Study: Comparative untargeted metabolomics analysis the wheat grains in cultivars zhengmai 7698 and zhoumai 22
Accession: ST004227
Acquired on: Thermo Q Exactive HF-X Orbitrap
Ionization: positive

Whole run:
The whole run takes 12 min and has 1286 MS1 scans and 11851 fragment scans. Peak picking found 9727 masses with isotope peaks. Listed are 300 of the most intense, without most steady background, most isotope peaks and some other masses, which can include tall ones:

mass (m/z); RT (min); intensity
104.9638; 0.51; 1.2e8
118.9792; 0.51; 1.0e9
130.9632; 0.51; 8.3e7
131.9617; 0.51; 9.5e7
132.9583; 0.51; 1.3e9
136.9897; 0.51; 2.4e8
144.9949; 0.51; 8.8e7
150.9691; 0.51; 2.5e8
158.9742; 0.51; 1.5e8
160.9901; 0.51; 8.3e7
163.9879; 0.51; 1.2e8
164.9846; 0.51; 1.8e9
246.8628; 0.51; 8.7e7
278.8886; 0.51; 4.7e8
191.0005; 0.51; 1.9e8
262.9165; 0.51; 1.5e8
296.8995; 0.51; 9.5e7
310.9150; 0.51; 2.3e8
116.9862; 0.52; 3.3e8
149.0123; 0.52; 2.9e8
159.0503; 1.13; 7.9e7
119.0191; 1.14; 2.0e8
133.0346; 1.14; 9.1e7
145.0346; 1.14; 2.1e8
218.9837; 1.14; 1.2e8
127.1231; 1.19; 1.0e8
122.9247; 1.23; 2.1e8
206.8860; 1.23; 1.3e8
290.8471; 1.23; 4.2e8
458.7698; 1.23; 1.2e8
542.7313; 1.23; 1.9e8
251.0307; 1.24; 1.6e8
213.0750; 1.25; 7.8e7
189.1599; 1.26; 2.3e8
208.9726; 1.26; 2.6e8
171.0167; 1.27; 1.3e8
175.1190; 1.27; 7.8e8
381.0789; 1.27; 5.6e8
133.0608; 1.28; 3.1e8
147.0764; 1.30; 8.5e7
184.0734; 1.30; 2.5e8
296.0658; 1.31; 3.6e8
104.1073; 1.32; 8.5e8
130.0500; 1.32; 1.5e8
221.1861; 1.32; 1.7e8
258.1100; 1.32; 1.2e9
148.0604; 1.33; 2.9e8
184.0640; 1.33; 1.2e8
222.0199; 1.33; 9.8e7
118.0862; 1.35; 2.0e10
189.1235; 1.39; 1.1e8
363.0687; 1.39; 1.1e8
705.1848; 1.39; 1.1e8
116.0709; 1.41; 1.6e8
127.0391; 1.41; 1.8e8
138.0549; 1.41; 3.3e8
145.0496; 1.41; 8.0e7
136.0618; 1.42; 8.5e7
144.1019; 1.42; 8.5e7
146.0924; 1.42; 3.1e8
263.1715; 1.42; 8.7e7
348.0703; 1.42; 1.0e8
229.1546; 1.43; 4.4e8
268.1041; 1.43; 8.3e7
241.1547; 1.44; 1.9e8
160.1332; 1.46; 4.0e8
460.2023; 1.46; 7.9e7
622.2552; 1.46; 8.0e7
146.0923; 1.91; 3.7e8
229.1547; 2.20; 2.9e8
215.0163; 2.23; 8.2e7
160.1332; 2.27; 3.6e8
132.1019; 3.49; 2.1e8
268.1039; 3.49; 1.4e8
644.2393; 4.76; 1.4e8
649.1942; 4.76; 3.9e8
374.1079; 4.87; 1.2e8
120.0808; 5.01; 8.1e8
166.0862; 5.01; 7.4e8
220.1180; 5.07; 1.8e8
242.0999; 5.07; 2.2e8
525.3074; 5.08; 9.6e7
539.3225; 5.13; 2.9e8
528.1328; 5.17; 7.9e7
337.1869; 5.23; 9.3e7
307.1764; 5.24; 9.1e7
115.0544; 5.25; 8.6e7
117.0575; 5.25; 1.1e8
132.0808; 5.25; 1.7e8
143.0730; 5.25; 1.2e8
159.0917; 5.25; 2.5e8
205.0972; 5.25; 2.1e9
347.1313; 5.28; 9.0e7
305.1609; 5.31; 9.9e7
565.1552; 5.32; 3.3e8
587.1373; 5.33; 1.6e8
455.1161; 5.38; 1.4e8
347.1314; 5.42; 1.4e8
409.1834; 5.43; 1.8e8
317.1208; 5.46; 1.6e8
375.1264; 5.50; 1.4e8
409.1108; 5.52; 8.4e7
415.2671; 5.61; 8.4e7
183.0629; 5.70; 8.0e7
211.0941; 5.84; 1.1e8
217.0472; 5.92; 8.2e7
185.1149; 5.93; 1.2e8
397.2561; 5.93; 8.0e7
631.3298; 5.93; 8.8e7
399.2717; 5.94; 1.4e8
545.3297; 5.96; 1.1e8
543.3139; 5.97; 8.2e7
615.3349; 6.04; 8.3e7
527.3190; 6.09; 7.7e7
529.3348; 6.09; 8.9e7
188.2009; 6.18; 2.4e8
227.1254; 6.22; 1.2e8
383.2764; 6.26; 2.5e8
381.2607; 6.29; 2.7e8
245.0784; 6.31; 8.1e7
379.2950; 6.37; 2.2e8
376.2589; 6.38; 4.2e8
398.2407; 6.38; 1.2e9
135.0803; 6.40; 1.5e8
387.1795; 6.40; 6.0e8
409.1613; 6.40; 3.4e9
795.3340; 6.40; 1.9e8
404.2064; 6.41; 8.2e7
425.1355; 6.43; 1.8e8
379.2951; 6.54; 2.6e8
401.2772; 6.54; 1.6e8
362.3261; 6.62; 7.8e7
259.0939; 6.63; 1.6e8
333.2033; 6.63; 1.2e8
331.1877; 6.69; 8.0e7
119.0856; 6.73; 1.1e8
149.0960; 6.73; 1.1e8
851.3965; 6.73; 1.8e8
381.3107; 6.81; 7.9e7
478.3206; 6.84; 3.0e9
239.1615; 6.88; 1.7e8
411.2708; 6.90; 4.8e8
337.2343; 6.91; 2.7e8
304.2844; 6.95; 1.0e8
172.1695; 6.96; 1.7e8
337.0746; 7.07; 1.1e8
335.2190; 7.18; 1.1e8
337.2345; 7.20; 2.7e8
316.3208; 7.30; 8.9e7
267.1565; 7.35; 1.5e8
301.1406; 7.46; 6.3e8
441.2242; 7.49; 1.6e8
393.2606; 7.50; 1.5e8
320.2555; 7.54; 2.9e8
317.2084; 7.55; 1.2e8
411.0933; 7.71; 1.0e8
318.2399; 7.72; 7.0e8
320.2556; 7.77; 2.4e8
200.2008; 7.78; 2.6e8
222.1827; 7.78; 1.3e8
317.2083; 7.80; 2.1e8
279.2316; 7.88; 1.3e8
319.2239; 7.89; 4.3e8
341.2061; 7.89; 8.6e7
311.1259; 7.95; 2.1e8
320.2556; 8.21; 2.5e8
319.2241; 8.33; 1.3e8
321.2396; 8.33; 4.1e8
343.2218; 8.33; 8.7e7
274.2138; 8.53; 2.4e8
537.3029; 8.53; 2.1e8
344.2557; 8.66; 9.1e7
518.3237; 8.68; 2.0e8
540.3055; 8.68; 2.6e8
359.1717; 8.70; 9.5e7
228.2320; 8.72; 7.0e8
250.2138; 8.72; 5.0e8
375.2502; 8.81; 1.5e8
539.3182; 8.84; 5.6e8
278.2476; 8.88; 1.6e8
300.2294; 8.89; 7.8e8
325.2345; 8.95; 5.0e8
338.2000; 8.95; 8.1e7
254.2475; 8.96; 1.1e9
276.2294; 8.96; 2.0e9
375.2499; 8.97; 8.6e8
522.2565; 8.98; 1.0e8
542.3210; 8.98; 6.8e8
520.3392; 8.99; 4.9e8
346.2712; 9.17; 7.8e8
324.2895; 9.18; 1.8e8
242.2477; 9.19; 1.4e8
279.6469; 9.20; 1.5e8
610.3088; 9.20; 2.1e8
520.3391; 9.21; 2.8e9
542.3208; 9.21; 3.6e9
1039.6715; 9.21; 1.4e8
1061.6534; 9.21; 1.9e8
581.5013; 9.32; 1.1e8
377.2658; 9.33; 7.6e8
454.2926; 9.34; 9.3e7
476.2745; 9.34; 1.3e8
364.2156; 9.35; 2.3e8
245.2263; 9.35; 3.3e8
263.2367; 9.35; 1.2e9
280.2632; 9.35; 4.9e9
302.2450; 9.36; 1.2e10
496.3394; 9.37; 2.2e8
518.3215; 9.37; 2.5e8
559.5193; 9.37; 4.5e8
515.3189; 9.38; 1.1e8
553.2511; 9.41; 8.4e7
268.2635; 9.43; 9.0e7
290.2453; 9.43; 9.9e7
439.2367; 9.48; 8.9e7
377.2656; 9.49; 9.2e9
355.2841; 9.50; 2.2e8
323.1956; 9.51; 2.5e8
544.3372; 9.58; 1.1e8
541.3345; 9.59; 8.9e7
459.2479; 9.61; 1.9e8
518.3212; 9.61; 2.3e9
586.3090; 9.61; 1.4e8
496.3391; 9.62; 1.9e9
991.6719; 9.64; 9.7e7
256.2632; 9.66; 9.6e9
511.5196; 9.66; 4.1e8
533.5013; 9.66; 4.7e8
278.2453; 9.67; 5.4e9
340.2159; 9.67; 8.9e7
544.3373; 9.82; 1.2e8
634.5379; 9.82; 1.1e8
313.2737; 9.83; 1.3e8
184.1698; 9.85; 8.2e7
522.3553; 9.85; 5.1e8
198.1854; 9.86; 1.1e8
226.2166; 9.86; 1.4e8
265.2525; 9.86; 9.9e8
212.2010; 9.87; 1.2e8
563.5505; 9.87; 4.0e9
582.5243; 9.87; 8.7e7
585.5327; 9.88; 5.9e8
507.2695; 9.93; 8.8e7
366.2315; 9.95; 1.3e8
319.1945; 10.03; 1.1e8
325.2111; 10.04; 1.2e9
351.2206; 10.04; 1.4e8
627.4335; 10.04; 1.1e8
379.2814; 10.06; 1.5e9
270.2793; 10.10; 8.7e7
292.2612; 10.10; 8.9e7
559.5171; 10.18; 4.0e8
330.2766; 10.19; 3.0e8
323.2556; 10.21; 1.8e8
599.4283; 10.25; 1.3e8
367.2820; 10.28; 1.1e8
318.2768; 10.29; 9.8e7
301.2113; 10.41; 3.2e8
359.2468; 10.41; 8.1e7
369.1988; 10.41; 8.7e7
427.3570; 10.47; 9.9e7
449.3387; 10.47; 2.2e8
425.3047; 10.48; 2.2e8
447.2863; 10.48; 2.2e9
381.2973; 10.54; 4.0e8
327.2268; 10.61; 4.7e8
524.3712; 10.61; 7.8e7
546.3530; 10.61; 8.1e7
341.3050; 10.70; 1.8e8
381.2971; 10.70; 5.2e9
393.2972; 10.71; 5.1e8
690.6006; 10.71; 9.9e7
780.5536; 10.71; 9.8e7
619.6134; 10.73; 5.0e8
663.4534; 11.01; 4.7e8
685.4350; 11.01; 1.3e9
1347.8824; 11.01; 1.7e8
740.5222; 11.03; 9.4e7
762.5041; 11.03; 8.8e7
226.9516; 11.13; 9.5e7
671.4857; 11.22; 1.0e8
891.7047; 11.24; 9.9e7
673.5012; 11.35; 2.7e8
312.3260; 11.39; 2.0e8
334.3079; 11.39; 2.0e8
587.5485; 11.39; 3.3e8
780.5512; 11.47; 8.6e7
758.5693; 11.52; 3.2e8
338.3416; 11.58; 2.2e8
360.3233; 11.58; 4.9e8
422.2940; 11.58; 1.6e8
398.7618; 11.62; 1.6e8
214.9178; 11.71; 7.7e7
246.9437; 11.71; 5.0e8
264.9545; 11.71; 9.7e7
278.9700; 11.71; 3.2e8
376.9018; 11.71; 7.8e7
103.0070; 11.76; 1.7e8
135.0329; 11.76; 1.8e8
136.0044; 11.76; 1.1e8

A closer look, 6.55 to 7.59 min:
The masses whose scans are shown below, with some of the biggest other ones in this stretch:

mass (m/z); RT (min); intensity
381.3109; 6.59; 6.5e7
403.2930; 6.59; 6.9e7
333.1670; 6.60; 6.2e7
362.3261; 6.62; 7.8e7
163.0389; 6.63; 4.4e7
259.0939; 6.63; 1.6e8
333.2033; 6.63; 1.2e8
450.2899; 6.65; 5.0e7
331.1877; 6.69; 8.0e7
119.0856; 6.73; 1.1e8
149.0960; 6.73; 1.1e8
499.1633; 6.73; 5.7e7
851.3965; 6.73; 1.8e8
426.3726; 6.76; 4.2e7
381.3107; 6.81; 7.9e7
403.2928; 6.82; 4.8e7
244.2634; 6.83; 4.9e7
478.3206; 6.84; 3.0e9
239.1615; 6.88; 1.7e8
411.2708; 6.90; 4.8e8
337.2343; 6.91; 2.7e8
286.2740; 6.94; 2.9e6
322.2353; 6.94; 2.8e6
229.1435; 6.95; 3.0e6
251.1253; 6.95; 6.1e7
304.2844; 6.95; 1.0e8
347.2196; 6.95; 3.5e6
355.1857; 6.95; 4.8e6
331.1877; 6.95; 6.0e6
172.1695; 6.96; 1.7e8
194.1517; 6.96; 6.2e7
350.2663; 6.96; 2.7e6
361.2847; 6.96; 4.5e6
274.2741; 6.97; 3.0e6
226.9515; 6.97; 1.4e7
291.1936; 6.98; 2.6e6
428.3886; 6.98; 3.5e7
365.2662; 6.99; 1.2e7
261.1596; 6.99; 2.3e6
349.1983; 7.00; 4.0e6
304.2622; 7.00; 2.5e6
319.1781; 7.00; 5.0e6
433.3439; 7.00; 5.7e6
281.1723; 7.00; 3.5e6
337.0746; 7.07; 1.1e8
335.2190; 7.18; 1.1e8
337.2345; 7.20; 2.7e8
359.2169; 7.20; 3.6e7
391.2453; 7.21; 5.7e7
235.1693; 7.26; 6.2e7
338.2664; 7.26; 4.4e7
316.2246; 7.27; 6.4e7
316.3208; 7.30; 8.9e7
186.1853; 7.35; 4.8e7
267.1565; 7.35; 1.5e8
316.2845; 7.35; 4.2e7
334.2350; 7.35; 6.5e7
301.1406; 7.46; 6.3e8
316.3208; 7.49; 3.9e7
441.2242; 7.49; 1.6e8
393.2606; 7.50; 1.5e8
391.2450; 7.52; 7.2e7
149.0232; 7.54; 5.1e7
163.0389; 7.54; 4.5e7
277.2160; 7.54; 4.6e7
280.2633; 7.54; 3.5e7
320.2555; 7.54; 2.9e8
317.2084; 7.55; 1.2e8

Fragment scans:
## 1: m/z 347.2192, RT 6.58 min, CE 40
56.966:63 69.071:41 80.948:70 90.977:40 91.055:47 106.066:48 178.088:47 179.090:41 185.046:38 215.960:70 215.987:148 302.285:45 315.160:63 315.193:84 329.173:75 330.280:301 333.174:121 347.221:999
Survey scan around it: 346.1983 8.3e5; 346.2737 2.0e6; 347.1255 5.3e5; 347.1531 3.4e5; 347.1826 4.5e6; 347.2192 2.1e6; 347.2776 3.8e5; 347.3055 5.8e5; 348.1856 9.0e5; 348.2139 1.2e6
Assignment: Ion formula C19H32NaO4+; adduct and structure open. This ion alone may not settle the call. The spectrum may be mixed.

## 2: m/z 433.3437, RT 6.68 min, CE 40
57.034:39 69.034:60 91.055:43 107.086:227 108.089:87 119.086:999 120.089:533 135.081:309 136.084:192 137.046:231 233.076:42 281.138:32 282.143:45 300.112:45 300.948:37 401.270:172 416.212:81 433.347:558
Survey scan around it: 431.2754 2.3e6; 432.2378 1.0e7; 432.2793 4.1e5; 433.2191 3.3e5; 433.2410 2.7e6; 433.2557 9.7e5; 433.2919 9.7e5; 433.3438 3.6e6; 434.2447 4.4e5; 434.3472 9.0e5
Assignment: Best ion formula, uncertain: C29H46NaO+. This ion alone may not settle the call. (p = 0.60) The spectrum may be mixed.
Peak formulas, by exact mass:
  433.347: C29H46NaO+ precursor
  135.081: C9H11O+
  119.086: C9H11+
  107.086: C8H11+
  91.055: C7H7+
  69.034: C4H5O+

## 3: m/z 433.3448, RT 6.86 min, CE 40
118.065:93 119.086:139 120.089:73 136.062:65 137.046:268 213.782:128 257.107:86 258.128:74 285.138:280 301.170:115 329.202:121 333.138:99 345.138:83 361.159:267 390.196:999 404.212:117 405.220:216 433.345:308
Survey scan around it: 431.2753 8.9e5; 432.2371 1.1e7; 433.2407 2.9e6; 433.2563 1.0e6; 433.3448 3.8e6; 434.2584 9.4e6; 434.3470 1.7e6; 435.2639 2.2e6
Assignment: Best ion formula, uncertain: C29H46NaO+. This ion alone may not settle the call. Some main peaks are unassigned, so the spectrum may be mixed. The spectrum may be mixed.

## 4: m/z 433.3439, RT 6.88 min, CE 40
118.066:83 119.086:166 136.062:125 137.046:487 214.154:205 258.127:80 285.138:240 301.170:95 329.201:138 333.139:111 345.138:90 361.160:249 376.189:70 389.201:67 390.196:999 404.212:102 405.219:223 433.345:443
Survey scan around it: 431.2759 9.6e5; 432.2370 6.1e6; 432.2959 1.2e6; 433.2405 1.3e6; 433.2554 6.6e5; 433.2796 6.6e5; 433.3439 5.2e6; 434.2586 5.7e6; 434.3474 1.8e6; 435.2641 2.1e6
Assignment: Best ion formula, uncertain: C29H46NaO+. This ion alone may not settle the call. Some main peaks are unassigned, so the spectrum may be mixed.

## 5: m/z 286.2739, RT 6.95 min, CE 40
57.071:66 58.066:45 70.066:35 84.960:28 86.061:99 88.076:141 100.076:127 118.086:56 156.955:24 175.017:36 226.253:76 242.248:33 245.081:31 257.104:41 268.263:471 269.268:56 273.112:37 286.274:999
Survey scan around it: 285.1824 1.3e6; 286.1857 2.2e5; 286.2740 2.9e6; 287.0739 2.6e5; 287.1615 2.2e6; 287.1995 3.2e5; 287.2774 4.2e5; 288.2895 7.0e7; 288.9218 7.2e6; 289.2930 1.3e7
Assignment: C17H36NO2+; most likely C17H35NO2 as [M+H]+. No structure assigned. (p = 0.85).
Peak formulas, by exact mass:
  286.274: C17H36NO2+ precursor
  268.263: C17H34NO+ (loss of H2O)
  242.248: C15H32NO+ (loss of C2H4O)
  226.253: C15H32N+ (loss of C2H4O2)
  118.086: C5H12NO2+ (loss of C12H24)
  100.076: C5H10NO+ (loss of C12H26O)
  88.076: C4H10NO+ (loss of C13H26O)
  86.061: C4H8NO+
  70.066: C4H8N+
  58.066: C3H8N+
  57.071: C4H9+

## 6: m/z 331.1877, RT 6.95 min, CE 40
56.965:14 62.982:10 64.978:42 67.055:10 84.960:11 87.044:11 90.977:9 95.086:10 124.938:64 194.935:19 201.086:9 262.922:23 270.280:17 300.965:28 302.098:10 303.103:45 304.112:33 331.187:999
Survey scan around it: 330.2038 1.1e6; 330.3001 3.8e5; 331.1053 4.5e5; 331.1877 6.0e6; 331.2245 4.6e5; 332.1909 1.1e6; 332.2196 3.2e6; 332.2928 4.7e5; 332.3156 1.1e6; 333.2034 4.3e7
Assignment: By mass alone: 95.086 C7H11+, 87.044 C4H7O2+, 67.055 C5H7+.

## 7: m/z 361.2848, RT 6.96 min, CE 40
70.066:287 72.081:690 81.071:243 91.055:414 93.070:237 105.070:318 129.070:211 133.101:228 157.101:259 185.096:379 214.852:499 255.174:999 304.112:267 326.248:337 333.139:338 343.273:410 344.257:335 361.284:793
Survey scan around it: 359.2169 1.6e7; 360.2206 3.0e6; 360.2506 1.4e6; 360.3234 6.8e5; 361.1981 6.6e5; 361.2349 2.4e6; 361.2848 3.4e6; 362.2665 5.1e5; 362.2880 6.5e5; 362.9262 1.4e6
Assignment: Best ion formula, uncertain: C22H37N2O2+. This spectrum alone may not be enough to confirm it. (p = 0.82) The spectrum may be mixed.
Peak formulas, by exact mass:
  361.284: C22H37N2O2+ precursor
  326.248: C22H32NO+ (loss of H2O + NH3)
  185.096: C13H13O+
  157.101: C12H13+
  133.101: C10H13+
  129.070: C10H9+
  105.070: C8H9+
  93.070: C7H9+
  91.055: C7H7+
  81.071: C6H9+
  72.081: C4H10N+
  70.066: C4H8N+

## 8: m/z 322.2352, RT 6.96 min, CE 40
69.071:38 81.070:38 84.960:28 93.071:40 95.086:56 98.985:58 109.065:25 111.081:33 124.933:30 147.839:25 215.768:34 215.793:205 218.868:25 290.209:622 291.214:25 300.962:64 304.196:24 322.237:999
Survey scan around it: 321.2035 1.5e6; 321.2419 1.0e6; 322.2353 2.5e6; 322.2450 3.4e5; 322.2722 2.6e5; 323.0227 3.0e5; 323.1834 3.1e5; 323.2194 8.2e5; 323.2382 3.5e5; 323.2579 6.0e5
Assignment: Precursor loses CH4O to 290.209. By mass alone: 111.081 C7H11O+, 95.086 C7H11+, 93.071 C7H9+, 81.070 C6H9+, 69.071 C5H9+.

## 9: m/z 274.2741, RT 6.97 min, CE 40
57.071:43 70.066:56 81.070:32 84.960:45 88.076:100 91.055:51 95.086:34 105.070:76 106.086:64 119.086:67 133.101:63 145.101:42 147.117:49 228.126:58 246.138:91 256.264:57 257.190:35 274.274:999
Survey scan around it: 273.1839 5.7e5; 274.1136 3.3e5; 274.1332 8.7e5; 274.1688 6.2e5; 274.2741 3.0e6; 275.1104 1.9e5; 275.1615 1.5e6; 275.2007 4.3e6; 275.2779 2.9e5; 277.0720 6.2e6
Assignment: Ion formula C16H36NO2+; adduct and structure open.

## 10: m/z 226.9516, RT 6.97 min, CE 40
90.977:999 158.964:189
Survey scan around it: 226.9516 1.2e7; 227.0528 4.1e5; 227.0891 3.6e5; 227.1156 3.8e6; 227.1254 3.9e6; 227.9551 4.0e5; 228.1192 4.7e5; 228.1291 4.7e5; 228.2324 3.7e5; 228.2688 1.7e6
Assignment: Likely salt cluster ion. (p = 0.65)

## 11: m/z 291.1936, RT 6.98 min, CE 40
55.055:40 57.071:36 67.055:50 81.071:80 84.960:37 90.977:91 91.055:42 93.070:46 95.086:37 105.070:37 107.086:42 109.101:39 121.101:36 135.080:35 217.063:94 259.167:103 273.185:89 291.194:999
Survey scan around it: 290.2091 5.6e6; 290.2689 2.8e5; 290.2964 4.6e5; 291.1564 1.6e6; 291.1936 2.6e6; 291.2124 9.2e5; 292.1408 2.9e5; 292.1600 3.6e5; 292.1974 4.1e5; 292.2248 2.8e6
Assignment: Precursor loses CH4O to 259.167. By mass alone: 121.101 C9H13+, 109.101 C8H13+, 107.086 C8H11+, 95.086 C7H11+, 93.070 C7H9+, 91.055 C7H7+, 81.071 C6H9+, 67.055 C5H7+, 57.071 C4H9+, 55.055 C4H7+. Often a marker: 91.055 (benzyl or tropylium); isomers are possible.

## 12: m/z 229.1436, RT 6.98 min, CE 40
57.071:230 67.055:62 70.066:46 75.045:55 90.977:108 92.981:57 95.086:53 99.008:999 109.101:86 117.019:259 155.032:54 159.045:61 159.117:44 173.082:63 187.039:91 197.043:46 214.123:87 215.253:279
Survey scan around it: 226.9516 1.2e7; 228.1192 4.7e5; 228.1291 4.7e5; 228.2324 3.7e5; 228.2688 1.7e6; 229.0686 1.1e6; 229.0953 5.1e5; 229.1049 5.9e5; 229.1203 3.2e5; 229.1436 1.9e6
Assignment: C12H21O4+; most likely C12H20O4 as [M+H]+. No structure assigned. (p = 0.97). Class: Fatty Acyls.
Structure candidates for C12H20O4 [M+H]+, most likely first:
  Dibutyl maleate, CCCCOC(=O)C=CC(=O)OCCCC: 0.10
  bis(2-methylpropyl) (E)-but-2-enedioate, CC(C)COC(=O)C=CC(=O)OCC(C)C: 0.10
  bis(2-methylpropyl) 2-methylidenepropanedioate, C=C(C(=O)OCC(C)C)C(=O)OCC(C)C: 0.04
  not listed: 0.76
Peak formulas, by exact mass:
  173.082: C8H13O4+ (loss of C4H8)
  117.019: C4H5O4+ (loss of C8H16)
  109.101: C8H13+ (loss of C4H8O4)
  99.008: C4H3O3+ (loss of C8H18O)
  95.086: C7H11+ (loss of C5H10O4)
  75.045: C3H7O2+ (loss of C9H14O2)
  67.055: C5H7+ (loss of C7H14O4)
  57.071: C4H9+ (loss of C8H12O4)

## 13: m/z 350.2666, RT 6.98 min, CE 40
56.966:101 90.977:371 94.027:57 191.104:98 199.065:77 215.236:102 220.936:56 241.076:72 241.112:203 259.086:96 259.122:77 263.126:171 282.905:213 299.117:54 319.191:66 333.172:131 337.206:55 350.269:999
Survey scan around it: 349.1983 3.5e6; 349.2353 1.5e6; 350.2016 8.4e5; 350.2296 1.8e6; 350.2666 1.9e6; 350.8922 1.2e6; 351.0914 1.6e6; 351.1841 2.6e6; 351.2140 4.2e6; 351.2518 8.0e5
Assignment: Best ion formula, uncertain: C19H37NNaO3+. This ion alone may not settle the call. The spectrum may be mixed.

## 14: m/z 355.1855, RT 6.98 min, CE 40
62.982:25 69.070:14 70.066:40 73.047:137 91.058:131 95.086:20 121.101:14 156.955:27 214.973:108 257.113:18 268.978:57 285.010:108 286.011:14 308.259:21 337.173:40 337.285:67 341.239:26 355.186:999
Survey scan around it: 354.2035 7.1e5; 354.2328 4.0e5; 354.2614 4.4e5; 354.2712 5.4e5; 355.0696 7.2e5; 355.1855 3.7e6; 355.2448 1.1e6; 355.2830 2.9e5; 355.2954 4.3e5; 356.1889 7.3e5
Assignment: Likely metal adduct ion. (p = 0.85)

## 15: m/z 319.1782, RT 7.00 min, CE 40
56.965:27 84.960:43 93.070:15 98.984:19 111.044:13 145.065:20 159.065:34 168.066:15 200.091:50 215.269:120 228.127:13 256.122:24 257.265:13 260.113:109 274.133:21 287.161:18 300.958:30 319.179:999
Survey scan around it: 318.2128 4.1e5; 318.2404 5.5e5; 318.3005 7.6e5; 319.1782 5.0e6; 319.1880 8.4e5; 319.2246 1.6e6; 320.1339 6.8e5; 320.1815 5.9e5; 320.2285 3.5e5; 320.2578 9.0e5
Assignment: Ion formula C19H24N2NaO+; adduct and structure open. This ion alone may not settle the call.

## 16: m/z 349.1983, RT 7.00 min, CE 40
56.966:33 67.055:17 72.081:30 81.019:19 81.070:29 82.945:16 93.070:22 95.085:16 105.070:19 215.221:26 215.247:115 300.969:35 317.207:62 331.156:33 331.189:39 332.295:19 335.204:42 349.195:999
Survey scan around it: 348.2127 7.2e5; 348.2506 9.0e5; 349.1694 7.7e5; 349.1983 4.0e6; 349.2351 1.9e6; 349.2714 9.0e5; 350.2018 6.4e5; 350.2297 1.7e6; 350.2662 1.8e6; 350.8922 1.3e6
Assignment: Precursor loses H2O to 331.189. By mass alone: 105.070 C8H9+, 95.085 C7H11+, 93.070 C7H9+, 81.070 C6H9+, 72.081 C4H10N+, 67.055 C5H7+. The spectrum may be mixed.

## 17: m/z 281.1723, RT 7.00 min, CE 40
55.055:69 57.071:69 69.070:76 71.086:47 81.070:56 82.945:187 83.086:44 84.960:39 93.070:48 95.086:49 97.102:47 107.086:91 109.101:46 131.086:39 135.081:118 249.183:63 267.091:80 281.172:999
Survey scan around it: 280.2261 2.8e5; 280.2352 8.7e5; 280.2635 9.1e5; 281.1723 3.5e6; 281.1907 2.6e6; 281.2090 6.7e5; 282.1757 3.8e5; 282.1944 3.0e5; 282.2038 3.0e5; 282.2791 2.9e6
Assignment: Best ion formula, uncertain: C14H26NaO4+. This spectrum alone may not be enough to confirm it. (p = 0.70) The spectrum may be mixed.
Peak formulas, by exact mass:
  281.172: C14H26NaO4+ precursor
  135.081: C9H11O+
  131.086: C10H11+
  109.101: C8H13+ (loss of C6H13NaO4)
  107.086: C8H11+
  97.102: C7H13+ (loss of C7H13NaO4)
  95.086: C7H11+ (loss of C7H15NaO4)
  93.070: C7H9+
  83.086: C6H11+ (loss of C8H15NaO4)
  81.070: C6H9+
  71.086: C5H11+
  69.070: C5H9+
  57.071: C4H9+
  55.055: C4H7+

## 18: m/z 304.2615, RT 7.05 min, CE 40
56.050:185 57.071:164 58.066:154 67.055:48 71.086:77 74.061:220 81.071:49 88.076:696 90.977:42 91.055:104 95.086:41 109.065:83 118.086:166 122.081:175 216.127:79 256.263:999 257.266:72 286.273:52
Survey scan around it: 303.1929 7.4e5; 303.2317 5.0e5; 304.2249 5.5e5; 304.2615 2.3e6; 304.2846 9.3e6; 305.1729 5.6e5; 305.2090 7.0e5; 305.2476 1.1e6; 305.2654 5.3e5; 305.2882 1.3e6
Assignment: Best ion formula, uncertain: C18H35NNaO+. This ion alone may not settle the call. (p = 0.79) The spectrum may be mixed.
Peak formulas, by exact mass:
  256.263: C16H34NO+ (loss of C2HNa)
  109.065: C7H9O+
  95.086: C7H11+
  91.055: C7H7+
  88.076: C4H10NO+
  81.071: C6H9+
  74.061: C3H8NO+
  71.086: C5H11+
  67.055: C5H7+
  58.066: C3H8N+
  57.071: C4H9+
  56.050: C3H6N+

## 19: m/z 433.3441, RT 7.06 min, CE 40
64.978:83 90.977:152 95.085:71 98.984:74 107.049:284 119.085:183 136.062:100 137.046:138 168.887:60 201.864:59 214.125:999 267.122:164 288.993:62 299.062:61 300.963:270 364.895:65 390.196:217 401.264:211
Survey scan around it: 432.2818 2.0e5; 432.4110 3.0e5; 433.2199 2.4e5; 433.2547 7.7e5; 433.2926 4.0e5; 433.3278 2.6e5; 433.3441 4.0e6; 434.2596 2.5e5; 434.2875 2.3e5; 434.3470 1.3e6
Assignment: By mass alone: 119.085 C9H11+, 107.049 C7H7O+, 95.085 C7H11+.

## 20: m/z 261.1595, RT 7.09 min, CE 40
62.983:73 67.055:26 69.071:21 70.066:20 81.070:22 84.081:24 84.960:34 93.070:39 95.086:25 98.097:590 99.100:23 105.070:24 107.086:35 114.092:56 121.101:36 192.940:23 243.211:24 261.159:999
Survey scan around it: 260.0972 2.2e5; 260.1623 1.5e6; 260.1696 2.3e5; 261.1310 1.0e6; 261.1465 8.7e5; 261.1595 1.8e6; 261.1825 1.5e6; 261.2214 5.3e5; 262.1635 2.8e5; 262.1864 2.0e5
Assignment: C15H21N2O2+; most likely C15H20N2O2 as [M+H]+. No structure assigned. (p = 0.76) The spectrum may be mixed.
Peak formulas, by exact mass:
  261.159: C15H21N2O2+ precursor
  121.101: C9H13+ (loss of C6H8N2O2)
  114.092: C6H12NO+ (loss of C9H9NO)
  107.086: C8H11+ (loss of C7H10N2O2)
  105.070: C8H9+ (loss of C7H12N2O2)
  98.097: C6H12N+ (loss of C9H9NO2)
  95.086: C7H11+ (loss of C8H10N2O2)
  93.070: C7H9+ (loss of C8H12N2O2)
  84.081: C5H10N+ (loss of C10H11NO2)
  67.055: C5H7+ (loss of C10H14N2O2)

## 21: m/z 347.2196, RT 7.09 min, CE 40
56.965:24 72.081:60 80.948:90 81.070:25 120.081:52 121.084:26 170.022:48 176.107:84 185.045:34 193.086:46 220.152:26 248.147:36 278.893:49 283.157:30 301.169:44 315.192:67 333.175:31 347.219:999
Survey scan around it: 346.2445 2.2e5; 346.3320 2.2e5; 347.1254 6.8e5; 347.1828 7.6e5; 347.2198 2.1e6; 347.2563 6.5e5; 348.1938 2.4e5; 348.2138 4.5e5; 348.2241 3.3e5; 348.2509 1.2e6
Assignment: By mass alone: 120.081 C8H10N+, 81.070 C6H9+, 72.081 C4H10N+. Often a marker: 120.081 (phenylalanine immonium); isomers are possible. The spectrum may be mixed.

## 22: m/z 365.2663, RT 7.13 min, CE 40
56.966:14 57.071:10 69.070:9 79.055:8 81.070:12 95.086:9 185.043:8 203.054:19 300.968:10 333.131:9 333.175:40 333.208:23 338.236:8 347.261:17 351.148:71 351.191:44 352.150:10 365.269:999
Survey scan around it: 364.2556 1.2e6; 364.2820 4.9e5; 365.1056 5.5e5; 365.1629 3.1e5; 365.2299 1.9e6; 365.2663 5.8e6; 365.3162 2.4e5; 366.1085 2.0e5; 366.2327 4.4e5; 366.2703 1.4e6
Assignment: By mass alone: 95.086 C7H11+, 81.070 C6H9+, 79.055 C6H7+, 69.070 C5H9+, 57.071 C4H9+.

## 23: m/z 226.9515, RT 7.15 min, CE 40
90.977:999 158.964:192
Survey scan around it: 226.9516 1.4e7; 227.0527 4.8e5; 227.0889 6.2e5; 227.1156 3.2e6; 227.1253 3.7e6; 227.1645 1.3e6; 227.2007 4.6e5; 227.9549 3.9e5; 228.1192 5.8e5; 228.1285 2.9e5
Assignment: Likely salt cluster ion. (p = 0.97)

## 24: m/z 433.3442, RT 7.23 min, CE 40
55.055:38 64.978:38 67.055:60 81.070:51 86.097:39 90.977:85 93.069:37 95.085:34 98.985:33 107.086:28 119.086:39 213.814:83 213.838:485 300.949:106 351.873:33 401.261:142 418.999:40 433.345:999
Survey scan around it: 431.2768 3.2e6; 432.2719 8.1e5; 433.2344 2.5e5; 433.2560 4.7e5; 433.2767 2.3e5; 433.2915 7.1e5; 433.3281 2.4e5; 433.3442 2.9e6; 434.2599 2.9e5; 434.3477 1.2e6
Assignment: Best ion formula, uncertain: C29H46NaO+. This ion alone may not settle the call.

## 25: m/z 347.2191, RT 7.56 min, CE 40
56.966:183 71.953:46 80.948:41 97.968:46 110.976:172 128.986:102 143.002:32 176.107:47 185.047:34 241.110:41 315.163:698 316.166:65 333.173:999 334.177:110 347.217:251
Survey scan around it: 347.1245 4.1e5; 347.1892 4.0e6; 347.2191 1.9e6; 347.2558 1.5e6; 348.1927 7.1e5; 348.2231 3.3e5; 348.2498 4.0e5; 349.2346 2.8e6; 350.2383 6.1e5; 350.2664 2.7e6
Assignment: Best ion formula, uncertain: C19H32NaO4+. This ion alone may not settle the call. Some main peaks are unassigned, so the spectrum may be mixed. The spectrum may be mixed.

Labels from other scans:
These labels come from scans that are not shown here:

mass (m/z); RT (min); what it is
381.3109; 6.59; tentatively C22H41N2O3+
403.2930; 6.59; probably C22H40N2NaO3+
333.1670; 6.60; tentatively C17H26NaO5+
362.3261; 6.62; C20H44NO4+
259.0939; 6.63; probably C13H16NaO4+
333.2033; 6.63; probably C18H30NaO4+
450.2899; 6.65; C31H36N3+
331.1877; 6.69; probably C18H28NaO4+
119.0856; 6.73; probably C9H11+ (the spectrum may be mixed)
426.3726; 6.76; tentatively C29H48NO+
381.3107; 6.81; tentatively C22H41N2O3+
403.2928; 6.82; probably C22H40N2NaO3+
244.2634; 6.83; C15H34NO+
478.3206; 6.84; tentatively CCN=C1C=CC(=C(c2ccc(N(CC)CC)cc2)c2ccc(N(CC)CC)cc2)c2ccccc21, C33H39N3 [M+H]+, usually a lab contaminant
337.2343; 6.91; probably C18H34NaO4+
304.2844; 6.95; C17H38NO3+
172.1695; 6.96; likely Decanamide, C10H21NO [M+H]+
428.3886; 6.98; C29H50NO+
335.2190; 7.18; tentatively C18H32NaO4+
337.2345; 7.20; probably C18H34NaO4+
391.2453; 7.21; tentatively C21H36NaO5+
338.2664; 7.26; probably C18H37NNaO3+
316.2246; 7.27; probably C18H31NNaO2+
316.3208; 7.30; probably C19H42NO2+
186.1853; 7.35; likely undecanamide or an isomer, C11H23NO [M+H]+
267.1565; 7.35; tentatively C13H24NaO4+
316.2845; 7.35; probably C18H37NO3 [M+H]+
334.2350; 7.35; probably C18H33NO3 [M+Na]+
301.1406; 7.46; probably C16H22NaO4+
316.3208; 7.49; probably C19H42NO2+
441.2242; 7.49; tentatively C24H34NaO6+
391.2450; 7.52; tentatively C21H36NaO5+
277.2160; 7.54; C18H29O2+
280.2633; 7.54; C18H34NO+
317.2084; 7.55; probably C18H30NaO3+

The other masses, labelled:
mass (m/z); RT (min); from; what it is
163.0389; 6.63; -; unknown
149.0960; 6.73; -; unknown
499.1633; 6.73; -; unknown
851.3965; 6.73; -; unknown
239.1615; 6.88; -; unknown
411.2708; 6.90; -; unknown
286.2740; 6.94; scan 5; probably C17H35NO2 [M+H]+
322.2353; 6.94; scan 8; unknown
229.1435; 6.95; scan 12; probably C12H20O4 [M+H]+
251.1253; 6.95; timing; probably [M+Na]+ of the molecule that gives 229.1435 (C12H20O4)
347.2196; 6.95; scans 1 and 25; probably C19H32NaO4+ (the spectrum may be mixed)
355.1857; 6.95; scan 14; probably a metal adduct ion
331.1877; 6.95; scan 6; unknown
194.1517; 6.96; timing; probably [M+Na]+ of the molecule that gives 172.1695 (likely Decanamide)
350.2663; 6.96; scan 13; tentatively C19H37NNaO3+ (the spectrum may be mixed)
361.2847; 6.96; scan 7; tentatively C22H37N2O2+ (the spectrum may be mixed)
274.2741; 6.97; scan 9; probably C16H36NO2+
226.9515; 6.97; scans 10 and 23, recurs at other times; probably a salt cluster ion (perhaps background, or a peak's tail)
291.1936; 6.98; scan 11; unknown
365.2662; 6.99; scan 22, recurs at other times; unknown (perhaps background, or a peak's tail)
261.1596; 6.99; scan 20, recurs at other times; probably C15H20N2O2 [M+H]+ (the spectrum may be mixed) (perhaps background, or a peak's tail)
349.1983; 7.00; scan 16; unknown
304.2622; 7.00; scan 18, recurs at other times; tentatively C18H35NNaO+ (the spectrum may be mixed) (perhaps background, or a peak's tail)
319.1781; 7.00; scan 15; probably C19H24N2NaO+
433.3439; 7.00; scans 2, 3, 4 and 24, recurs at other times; tentatively C29H46NaO+ (the spectrum may be mixed) (perhaps background, or a peak's tail)
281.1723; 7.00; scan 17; tentatively C14H26NaO4+ (the spectrum may be mixed)
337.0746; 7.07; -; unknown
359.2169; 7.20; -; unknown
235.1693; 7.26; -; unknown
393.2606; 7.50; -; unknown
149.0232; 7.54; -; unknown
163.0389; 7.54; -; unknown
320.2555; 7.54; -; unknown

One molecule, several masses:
- At 6.95 min, 2 masses probably come from one molecule, C12H20O4: 229.1435 [M+H]+ and 251.1253 [M+Na]+.
- At 6.96 min, 2 masses probably come from one molecule, likely Decanamide (C10H21NO): 172.1695 [M+H]+ and 194.1517 [M+Na]+.